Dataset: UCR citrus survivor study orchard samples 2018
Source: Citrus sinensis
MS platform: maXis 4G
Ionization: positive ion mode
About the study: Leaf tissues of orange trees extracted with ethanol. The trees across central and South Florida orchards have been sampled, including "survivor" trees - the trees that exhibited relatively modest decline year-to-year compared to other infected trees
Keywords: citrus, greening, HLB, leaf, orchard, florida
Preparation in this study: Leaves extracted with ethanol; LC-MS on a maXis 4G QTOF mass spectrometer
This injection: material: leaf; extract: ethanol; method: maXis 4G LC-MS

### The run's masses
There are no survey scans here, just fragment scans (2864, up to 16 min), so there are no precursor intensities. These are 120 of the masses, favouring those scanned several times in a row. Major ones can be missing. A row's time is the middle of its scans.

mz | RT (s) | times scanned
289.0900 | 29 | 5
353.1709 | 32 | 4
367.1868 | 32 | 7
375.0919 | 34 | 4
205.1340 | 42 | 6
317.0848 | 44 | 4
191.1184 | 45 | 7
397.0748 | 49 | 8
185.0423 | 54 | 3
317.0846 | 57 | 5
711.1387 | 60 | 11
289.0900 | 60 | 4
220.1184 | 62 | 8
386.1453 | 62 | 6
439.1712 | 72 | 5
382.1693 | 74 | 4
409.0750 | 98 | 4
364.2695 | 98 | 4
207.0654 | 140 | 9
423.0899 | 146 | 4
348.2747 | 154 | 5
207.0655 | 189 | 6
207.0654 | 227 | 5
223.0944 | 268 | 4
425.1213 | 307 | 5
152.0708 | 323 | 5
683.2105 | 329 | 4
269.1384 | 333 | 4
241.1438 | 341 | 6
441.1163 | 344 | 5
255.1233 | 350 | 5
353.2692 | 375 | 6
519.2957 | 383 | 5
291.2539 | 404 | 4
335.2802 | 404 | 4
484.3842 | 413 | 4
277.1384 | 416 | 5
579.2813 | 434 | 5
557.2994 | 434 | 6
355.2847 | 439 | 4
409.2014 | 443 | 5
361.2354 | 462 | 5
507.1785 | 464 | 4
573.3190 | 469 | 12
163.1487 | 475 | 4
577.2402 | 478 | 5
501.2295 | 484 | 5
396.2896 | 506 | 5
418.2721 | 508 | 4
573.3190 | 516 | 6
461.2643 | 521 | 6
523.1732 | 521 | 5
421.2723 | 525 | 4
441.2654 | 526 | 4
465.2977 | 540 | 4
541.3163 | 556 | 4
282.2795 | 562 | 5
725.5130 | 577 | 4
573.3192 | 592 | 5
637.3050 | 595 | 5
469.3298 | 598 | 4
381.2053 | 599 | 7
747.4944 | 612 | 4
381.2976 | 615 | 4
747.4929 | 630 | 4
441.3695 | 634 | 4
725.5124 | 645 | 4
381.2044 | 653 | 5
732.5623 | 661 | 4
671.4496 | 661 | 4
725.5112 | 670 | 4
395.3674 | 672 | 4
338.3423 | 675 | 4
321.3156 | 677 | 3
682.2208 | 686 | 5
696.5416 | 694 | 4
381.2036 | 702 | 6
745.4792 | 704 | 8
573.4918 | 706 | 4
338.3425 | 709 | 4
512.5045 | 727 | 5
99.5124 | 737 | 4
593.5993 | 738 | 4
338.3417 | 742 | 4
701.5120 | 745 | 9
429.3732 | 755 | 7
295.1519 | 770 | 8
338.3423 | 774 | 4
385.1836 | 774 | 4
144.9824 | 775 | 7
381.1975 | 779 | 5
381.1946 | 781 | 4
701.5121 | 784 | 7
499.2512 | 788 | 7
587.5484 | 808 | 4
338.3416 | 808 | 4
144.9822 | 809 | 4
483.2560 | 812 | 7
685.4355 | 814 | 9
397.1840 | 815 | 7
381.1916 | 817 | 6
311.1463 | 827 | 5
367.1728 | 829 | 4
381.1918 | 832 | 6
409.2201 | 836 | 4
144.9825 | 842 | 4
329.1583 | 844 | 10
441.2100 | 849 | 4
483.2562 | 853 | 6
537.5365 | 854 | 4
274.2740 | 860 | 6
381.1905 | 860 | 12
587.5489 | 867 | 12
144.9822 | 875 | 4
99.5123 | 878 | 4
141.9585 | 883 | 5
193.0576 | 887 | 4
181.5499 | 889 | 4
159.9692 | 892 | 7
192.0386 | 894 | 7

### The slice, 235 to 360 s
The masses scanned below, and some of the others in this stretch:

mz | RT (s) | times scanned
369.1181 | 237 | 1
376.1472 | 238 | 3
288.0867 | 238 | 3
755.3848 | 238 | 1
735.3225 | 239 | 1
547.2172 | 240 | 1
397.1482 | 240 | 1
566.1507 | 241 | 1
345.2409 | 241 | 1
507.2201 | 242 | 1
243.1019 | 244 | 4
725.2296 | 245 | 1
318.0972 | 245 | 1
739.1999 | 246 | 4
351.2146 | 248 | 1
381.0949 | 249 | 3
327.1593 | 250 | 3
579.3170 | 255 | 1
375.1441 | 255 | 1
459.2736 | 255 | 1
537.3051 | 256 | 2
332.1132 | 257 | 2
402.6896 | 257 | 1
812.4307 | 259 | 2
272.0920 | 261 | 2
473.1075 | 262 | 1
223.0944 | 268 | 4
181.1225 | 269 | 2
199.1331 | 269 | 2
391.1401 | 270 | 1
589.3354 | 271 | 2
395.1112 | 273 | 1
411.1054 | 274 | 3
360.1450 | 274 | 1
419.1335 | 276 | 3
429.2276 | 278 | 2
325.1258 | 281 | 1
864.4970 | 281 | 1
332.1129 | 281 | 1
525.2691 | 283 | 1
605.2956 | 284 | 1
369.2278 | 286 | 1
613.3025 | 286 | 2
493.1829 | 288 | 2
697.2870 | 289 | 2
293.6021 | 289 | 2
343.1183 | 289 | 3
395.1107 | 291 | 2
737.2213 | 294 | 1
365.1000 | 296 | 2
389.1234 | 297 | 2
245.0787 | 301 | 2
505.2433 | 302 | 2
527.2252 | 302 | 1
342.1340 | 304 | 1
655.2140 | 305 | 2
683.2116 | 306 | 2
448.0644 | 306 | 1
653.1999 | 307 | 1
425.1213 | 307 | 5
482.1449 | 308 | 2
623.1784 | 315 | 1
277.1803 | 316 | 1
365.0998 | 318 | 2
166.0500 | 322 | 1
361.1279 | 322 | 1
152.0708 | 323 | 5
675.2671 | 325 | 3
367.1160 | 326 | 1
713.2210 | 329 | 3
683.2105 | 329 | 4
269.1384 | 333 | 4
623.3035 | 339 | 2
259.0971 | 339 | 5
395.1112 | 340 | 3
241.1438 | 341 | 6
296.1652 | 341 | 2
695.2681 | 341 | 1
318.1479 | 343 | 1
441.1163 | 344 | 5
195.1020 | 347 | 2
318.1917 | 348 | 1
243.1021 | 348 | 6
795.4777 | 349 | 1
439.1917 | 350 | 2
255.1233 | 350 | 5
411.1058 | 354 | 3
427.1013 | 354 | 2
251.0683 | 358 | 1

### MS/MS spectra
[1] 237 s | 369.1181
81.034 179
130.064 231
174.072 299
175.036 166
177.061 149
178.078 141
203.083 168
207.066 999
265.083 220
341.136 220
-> Ion formula C17H21O9+; adduct and structure open. This scan alone may not settle the call. Much of the strong signal is not assigned to this ion.

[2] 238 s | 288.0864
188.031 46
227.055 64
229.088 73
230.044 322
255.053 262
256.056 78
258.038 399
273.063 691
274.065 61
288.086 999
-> Likely formula C15H13NO5 ([M+H]+, ion C15H14NO5+). This scan alone may not settle the call.
Structure candidates for C15H13NO5 [M+H]+, most likely first:
- Citrusinine II, COc1c(O)cc(O)c2c(=O)c3cccc(O)c3n(C)c12, p=0.34
- Grandisine III, COc1c(O)ccc2c(=O)c3c(O)cc(O)cc3n(C)c12, p=0.07
- 1,6-dihydroxy-3,5-dimethoxy-10H-acridin-9-one, COc1cc(O)c2c(=O)c3ccc(O)c(OC)c3[nH]c2c1, p=0.05
- none of these, p=0.54
Peak assignments:
- m/z 288.086 C15H14NO5+ (precursor)
- m/z 273.063 C14H11NO5+•
- m/z 255.053 C14H9NO4+•

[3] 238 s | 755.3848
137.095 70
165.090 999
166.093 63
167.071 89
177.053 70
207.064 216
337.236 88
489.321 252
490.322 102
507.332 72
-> Best formula C41H48F2N8O4 as [M+H]+; not identified further.
Peak assignments:
- m/z 167.071 C6H12FO4+

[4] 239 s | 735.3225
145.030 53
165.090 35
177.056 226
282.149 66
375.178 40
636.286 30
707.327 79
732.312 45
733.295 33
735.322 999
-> Tentatively Citrusin II, CC1NC(=O)C2CCCN2C(=O)CNC(=O)CNC(=O)C(Cc2c[nH]c3ccccc23)NC(=O)C(Cc2ccccc2)NC(=O)C2CCCN2C1=O or a related isomer (C37H44N8O7, [M+Na]+). This scan alone may not settle the call.
Peak assignments:
- m/z 735.322 C37H44N8NaO7+ (precursor)
- m/z 707.327 C36H44N8NaO6+
- m/z 282.149 C18H20NO2+
- m/z 177.056 C11H8NNa+•
- m/z 165.090 C8H11N3O+•

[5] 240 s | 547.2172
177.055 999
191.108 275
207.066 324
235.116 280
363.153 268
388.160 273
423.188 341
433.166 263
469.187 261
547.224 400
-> Ion formula C28H35O11+; adduct and structure open. This scan alone may not settle the call.

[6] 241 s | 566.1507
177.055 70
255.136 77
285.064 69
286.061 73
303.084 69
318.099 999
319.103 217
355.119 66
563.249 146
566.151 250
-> Tentative composition C25H28NO14+. This scan alone may not settle the call.
Peak assignments:
- m/z 566.151 C25H28NO14+ (precursor)
- m/z 355.119 C20H19O6+
- m/z 318.099 C16H16NO6+
- m/z 177.055 C10H9O3+

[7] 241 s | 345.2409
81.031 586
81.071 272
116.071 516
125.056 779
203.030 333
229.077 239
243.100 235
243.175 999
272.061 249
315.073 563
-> Ion formula C20H34NaO3+; adduct and structure open. This scan alone may not settle the call. Much of the strong signal is not assigned to this ion.

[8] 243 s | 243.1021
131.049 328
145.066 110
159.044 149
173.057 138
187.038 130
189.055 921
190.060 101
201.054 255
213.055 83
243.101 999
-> Ion formula C15H15O3+; adduct and structure open. Class: Coumarins and derivatives.
Peak assignments:
- m/z 243.101 C15H15O3+ (precursor)
- m/z 213.055 C13H9O3+
- m/z 189.055 C11H9O3+
- m/z 187.038 C11H7O3+
- m/z 159.044 C10H7O2+
- m/z 145.066 C10H9O+
- m/z 131.049 C9H7O+

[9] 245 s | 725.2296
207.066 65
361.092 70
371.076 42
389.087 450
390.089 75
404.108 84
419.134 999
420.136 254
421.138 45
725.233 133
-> Likely formula C33H40O18 ([M+H]+, ion C33H41O18+). Class: Flavonoids.
Structure candidates for C33H40O18 [M+H]+, most likely first:
- Natsudaidain 3-(4-O-3-hydroxy-3-methylglutaroylglucoside), COc1ccc(-c2oc3c(OC)c(OC)c(OC)c(OC)c3c(=O)c2OC2OC(CO)C(OC(=O)CC(C)(O)CC(=O)O)C(O)C2O)cc1OC, p=0.43
- COc1ccc(-c2oc3c(OC)c(OC)c(OC)c(OC)c3c(=O)c2OC2OC(COC(=O)CC(C)(O)CC(=O)O)C(O)C(O)C2O)cc1OC, p=0.36
- none of these, p=0.21
Peak assignments:
- m/z 725.233 C33H41O18+ (precursor)
- m/z 419.134 C21H23O9+
- m/z 389.087 C19H17O9+
- m/z 371.076 C19H15O8+
- m/z 361.092 C18H17O8+
- m/z 207.066 C11H11O4+

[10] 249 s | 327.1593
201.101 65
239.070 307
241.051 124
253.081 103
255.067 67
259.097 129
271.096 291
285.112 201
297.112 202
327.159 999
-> Likely formula C20H22O4 ([M+H]+, ion C20H23O4+).
Structure candidates for C20H22O4 [M+H]+, most likely first:
- Dentatin, C=CC(C)(C)c1c2c(c(OC)c3ccc(=O)oc13)C=CC(C)(C)O2, p=0.29
- C=CC(C)(C)c1c(OC)c2c(c3ccc(=O)oc13)OC(C)(C)C=C2, p=0.17
- none of these, p=0.54
Peak assignments:
- m/z 327.159 C20H23O4+ (precursor)
- m/z 297.112 C18H17O4+
- m/z 285.112 C17H17O4+
- m/z 271.096 C16H15O4+
- m/z 259.097 C15H15O4+
- m/z 241.051 C14H9O4+
- m/z 239.070 C15H11O3+

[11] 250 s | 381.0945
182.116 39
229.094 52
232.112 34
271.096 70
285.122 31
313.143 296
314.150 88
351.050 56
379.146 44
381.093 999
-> Tentative composition C19H18NaO7+. This scan alone may not settle the call.

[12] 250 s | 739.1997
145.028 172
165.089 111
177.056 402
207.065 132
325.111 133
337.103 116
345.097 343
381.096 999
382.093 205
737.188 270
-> Tentative composition C38H36NaO14+.
Peak assignments:
- m/z 345.097 C18H17O7+
- m/z 325.111 C10H22NaO10+
- m/z 207.065 C11H11O4+
- m/z 165.089 C8H14NaO2+
- m/z 145.028 C9H5O2+

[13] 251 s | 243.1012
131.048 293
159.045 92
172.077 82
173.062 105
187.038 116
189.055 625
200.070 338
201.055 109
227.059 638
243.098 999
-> Likely formula C15H14O3 ([M+H]+, ion C15H15O3+).

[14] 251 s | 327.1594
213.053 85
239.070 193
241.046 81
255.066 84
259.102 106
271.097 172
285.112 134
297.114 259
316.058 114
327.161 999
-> Likely formula C20H22O4 ([M+H]+, ion C20H23O4+).
Structure candidates for C20H22O4 [M+H]+, most likely first:
- Dentatin, C=CC(C)(C)c1c2c(c(OC)c3ccc(=O)oc13)C=CC(C)(C)O2, p=0.19
- C=CC(C)(C)c1c(OC)c2c(c3ccc(=O)oc13)OC(C)(C)C=C2, p=0.14
- none of these, p=0.67
Peak assignments:
- m/z 327.161 C20H23O4+ (precursor)
- m/z 297.114 C18H17O4+
- m/z 285.112 C17H17O4+
- m/z 271.097 C16H15O4+
- m/z 255.066 C15H11O4+
- m/z 239.070 C15H11O3+

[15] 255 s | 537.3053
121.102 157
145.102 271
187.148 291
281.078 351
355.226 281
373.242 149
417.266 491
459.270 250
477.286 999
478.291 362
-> Likely formula C29H44O9 ([M+H]+, ion C29H45O9+).
Peak assignments:
- m/z 477.286 C27H41O7+
- m/z 417.266 C25H37O5+
- m/z 355.226 C23H31O3+
- m/z 187.148 C14H19+
- m/z 145.102 C11H13+

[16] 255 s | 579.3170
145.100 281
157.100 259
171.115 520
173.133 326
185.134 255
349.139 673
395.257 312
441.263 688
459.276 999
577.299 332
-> Tentative composition C31H47O10+.

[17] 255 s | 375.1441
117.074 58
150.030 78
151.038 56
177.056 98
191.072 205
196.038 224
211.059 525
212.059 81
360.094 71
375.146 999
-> Fragments with one fitting formula: 150.030 C6H4N3O2+. No confident formula. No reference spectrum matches.

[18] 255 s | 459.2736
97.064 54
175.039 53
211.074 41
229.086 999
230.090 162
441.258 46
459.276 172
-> Ion formula C27H39O6+; adduct and structure open. This scan alone may not settle the call.
Peak assignments:
- m/z 459.276 C27H39O6+ (precursor)
- m/z 229.086 C14H13O3+
- m/z 175.039 C10H7O3+
- m/z 97.064 C6H9O+

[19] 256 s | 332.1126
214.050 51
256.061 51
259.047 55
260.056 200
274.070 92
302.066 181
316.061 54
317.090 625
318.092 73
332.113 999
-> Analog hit: buxifoliadine-H | COc1c(O)ccc2c(=O)c3c(O)cc(O)c(OC)c3n(C)c12 | [M+H]+ | delta +14.0157 | +CH2. 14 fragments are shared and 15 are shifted. So [M+H]+ of C17H17NO6. Likely change: one more CH2 (methylated form or homolog). The link is tentative.
Peak assignments:
- m/z 332.113 C17H18NO6+ (precursor)
- m/z 317.090 C16H15NO6+•
- m/z 302.066 C15H12NO6+
- m/z 260.056 C13H10NO5+
- m/z 256.061 C14H10NO4+
- m/z 214.050 C12H8NO3+

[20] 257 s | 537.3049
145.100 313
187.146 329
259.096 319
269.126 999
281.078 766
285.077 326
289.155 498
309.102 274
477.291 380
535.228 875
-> Ion formula C29H45O9+; adduct and structure open. This scan alone may not settle the call. Much of the strong signal is not assigned to this ion.

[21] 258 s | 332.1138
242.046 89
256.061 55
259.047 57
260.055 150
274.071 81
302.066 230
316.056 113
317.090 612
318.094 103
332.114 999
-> Likely formula C17H17NO6 ([M+H]+, ion C17H18NO6+). Class: Quinolines and derivatives.
Peak assignments:
- m/z 332.114 C17H18NO6+ (precursor)
- m/z 317.090 C16H15NO6+•
- m/z 302.066 C15H12NO6+
- m/z 274.071 C14H12NO5+
- m/z 260.055 C13H10NO5+
- m/z 256.061 C14H10NO4+
- m/z 242.046 C13H8NO4+

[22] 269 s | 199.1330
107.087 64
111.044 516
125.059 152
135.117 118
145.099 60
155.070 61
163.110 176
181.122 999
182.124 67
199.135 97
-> Likely formula C11H18O3 ([M+H]+, ion C11H19O3+).
Peak assignments:
- m/z 199.135 C11H19O3+ (precursor)
- m/z 181.122 C11H17O2+
- m/z 155.070 C8H11O3+
- m/z 135.117 C10H15+
- m/z 125.059 C7H9O2+
- m/z 111.044 C6H7O2+

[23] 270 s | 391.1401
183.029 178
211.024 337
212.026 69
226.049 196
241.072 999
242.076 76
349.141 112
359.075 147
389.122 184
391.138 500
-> Likely formula C20H22O8 ([M+H]+, ion C20H23O8+).
Structure candidates for C20H22O8 [M+H]+, most likely first:
- COc1ccc(C=CC(=O)c2c(O)c(OC)c(OC)c(OC)c2OC)cc1O, p=0.13
- COc1cc(C2CC(=O)c3c(OC)c(OC)c(OC)c(OC)c3O2)ccc1O (in silico), p=0.04
- COc1ccc(C2CC(=O)c3c(OC)c(OC)c(OC)c(OC)c3O2)cc1O (in silico), p=0.03
- none of these, p=0.80
Peak assignments:
- m/z 391.138 C20H23O8+ (precursor)
- m/z 241.072 C11H13O6+
- m/z 211.024 C9H7O6+
- m/z 183.029 C8H7O5+

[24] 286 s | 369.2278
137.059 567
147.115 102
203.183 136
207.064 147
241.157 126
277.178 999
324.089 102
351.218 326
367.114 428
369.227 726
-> Losses from the precursor: H2O to 351.218. No confident formula. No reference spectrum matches.

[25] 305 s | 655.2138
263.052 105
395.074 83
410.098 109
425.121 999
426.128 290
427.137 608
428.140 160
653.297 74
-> Tentative formulas, best first: C32H35N2O13+ 0.18. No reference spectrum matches.

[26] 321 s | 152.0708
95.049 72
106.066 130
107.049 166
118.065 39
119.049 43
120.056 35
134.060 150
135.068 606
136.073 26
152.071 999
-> Likely formula C8H9NO2 ([M+H]+, ion C8H10NO2+).
Peak assignments:
- m/z 152.071 C8H10NO2+ (precursor)
- m/z 135.068 C8H9NO+•
- m/z 134.060 C8H8NO+
- m/z 107.049 C7H7O+
- m/z 106.066 C7H8N+
- m/z 95.049 C6H7O+

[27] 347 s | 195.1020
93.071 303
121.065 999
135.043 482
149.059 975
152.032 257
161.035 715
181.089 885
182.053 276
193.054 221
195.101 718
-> Likely formula C11H14O3 ([M+H]+, ion C11H15O3+).

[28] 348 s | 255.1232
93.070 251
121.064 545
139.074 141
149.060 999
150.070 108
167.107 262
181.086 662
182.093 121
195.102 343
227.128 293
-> Tentative composition C13H19O5+.
Structure candidates for C13H18O5 [M+H]+, most likely first:
- CCOC(=O)C(=O)C1CC(C)(C)C=C(OC)C1=O, p=0.06
- Methyl 3-(2,4,5-trimethoxyphenyl)propanoate, COC(=O)CCc1cc(OC)c(OC)cc1OC, p=0.04
- none of these, p=0.90
Peak assignments:
- m/z 227.128 C12H19O4+
- m/z 195.102 C11H15O3+
- m/z 181.086 C10H13O3+
- m/z 167.107 C10H15O2+
- m/z 149.060 C9H9O2+
- m/z 121.064 C8H9O+
- m/z 93.070 C7H9+

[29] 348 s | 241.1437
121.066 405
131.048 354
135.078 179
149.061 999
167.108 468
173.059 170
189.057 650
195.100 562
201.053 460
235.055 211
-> Tentative composition C13H21O4+. This scan alone may not settle the call. Much of the strong signal is not assigned to this ion.

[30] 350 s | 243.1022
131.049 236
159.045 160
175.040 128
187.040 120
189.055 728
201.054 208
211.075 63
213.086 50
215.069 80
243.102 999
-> Ion formula C15H15O3+; adduct and structure open. This scan alone may not settle the call.
Structure candidates, most likely first:
- Auraptenol, C=C(C)C(O)Cc1c(OC)ccc2ccc(=O)oc12 as [M+H-H2O]+, p=0.29
- Meranzin, COc1ccc2ccc(=O)oc2c1CC(O)C(C)(C)O as [M+H-2H2O]+, p=0.06
- Micromarin F, COc1ccc2ccc(=O)oc2c1CC=C(C)CO as [M+H-H2O]+, p=0.03
- none of these, p=0.62
Peak assignments:
- m/z 243.102 C15H15O3+ (precursor)
- m/z 211.075 C14H11O2+
- m/z 201.054 C12H9O3+
- m/z 189.055 C11H9O3+
- m/z 187.040 C11H7O3+
- m/z 175.040 C10H7O3+
- m/z 159.045 C10H7O2+
- m/z 131.049 C9H7O+

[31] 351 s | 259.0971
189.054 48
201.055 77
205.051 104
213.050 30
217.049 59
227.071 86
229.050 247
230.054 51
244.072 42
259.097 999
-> Losses from the precursor: CH4O to 227.071, C3H6 to 217.049. No confident formula. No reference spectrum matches.

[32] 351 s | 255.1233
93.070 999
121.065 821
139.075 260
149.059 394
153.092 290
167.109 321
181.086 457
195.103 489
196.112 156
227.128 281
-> Tentative composition C13H19O5+.
Peak assignments:
- m/z 227.128 C12H19O4+
- m/z 181.086 C10H13O3+
- m/z 139.075 C8H11O2+
- m/z 121.065 C8H9O+
- m/z 93.070 C7H9+

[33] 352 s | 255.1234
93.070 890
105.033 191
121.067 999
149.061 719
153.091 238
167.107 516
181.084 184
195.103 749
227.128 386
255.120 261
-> Ion formula C13H19O5+; adduct and structure open. This scan alone may not settle the call.
Peak assignments:
- m/z 255.120 C13H19O5+ (precursor)
- m/z 227.128 C12H19O4+
- m/z 195.103 C11H15O3+
- m/z 167.107 C10H15O2+
- m/z 153.091 C9H13O2+
- m/z 93.070 C7H9+

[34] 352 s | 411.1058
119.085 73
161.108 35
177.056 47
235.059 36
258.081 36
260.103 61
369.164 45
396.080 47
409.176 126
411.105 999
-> Tentative composition C20H20NaO8+.

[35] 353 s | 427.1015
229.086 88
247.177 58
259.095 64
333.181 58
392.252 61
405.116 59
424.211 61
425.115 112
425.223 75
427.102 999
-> Tentative composition C20H20NaO9+. This scan alone may not settle the call.

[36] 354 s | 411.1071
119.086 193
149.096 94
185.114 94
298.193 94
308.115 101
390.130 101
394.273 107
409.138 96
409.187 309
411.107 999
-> Tentative composition C20H20NaO8+. This scan alone may not settle the call.

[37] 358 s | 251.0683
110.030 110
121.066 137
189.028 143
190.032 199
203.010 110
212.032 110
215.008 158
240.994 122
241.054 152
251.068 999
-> Ion formula C14H12NaO3+; adduct and structure open. This ion alone may not settle the call.

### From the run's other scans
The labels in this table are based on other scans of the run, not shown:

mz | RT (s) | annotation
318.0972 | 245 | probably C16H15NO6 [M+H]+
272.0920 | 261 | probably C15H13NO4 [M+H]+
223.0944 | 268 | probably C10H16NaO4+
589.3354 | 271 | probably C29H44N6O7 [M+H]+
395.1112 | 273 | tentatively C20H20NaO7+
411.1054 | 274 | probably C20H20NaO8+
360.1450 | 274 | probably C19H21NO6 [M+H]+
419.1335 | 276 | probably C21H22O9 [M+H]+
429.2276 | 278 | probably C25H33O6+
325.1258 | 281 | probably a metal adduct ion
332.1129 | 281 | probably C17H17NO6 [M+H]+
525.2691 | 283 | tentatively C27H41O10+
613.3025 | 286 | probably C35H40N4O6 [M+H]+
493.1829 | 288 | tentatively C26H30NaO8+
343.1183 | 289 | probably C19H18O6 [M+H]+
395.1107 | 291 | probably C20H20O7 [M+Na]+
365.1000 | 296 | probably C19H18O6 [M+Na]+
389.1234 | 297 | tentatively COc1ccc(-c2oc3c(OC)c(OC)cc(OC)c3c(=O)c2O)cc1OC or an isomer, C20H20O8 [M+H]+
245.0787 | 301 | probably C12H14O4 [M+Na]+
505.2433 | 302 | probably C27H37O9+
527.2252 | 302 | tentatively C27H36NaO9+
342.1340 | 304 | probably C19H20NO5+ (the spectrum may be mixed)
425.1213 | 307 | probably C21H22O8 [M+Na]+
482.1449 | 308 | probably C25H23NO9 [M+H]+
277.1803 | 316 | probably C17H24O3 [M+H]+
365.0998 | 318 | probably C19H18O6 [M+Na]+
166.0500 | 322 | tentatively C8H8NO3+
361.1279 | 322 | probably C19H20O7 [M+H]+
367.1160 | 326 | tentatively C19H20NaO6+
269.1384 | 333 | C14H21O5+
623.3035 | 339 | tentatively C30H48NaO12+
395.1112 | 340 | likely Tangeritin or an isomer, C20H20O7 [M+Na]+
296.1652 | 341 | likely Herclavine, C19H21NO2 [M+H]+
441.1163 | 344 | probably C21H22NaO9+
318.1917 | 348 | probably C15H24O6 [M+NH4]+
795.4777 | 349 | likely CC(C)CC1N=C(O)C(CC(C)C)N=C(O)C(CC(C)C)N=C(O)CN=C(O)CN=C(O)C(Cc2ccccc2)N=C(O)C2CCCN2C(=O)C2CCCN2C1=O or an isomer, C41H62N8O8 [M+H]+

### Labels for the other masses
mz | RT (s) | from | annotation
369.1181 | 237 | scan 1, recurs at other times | probably C17H21O9+ (the spectrum may be mixed) (perhaps background, or a peak's tail)
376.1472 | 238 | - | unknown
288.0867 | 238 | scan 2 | probably C15H13NO5 [M+H]+
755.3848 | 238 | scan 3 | probably C41H48F2N8O4 [M+H]+
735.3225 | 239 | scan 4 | tentatively Citrusin II or an isomer, C37H44N8O7 [M+Na]+
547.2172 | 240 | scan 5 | probably C28H35O11+
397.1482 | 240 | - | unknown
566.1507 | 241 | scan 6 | tentatively C25H28NO14+
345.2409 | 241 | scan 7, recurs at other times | probably C20H34NaO3+ (the spectrum may be mixed) (perhaps background, or a peak's tail)
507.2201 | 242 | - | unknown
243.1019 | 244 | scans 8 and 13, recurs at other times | probably C15H14O3 [M+H]+ (perhaps background, or a peak's tail)
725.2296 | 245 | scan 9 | probably C33H40O18 [M+H]+
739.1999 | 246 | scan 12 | tentatively C38H36NaO14+
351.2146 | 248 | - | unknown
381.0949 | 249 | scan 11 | tentatively C19H18NaO7+
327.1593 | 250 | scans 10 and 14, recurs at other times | probably C20H22O4 [M+H]+ (perhaps background, or a peak's tail)
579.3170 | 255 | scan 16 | tentatively C31H47O10+
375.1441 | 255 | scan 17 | unknown
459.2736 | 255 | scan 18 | probably C27H39O6+
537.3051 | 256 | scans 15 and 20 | probably C29H44O9 [M+H]+
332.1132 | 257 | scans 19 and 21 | probably C17H17NO6 [M+H]+
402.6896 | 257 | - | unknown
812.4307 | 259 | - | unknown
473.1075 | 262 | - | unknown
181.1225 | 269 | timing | probably [M+H-H2O]+ of the molecule that gives 199.1331 (C11H18O3)
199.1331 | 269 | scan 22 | probably C11H18O3 [M+H]+
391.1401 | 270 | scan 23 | probably C20H22O8 [M+H]+
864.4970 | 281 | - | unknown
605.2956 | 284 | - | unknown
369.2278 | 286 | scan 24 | unknown
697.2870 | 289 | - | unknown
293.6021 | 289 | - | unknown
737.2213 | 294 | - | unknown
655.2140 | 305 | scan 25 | unknown
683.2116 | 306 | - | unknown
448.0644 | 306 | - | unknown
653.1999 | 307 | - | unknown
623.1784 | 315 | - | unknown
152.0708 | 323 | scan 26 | probably C8H9NO2 [M+H]+
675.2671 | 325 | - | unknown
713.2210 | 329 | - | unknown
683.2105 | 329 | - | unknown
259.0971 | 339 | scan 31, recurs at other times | unknown (perhaps background, or a peak's tail)
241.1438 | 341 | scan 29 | tentatively C13H21O4+ (the spectrum may be mixed)
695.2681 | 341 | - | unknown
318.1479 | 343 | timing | probably [M+Na]+ of the molecule that gives 296.1652 (likely Herclavine)
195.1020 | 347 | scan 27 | probably C11H14O3 [M+H]+
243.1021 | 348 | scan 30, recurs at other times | probably C15H15O3+ (perhaps background, or a peak's tail)
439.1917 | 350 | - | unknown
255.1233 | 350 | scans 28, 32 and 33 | tentatively C13H19O5+
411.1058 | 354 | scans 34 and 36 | tentatively C20H20NaO8+
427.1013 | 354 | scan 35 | tentatively C20H20NaO9+
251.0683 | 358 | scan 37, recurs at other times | probably C14H12NaO3+ (perhaps background, or a peak's tail)

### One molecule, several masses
- At 269 s, 2 masses probably come from one molecule, C11H18O3: 199.1331 [M+H]+ and 181.1225 [M+H-H2O]+.
- At 341 s, 2 masses probably come from one molecule, likely Herclavine (C19H21NO2): 296.1652 [M+H]+ and 318.1479 [M+Na]+.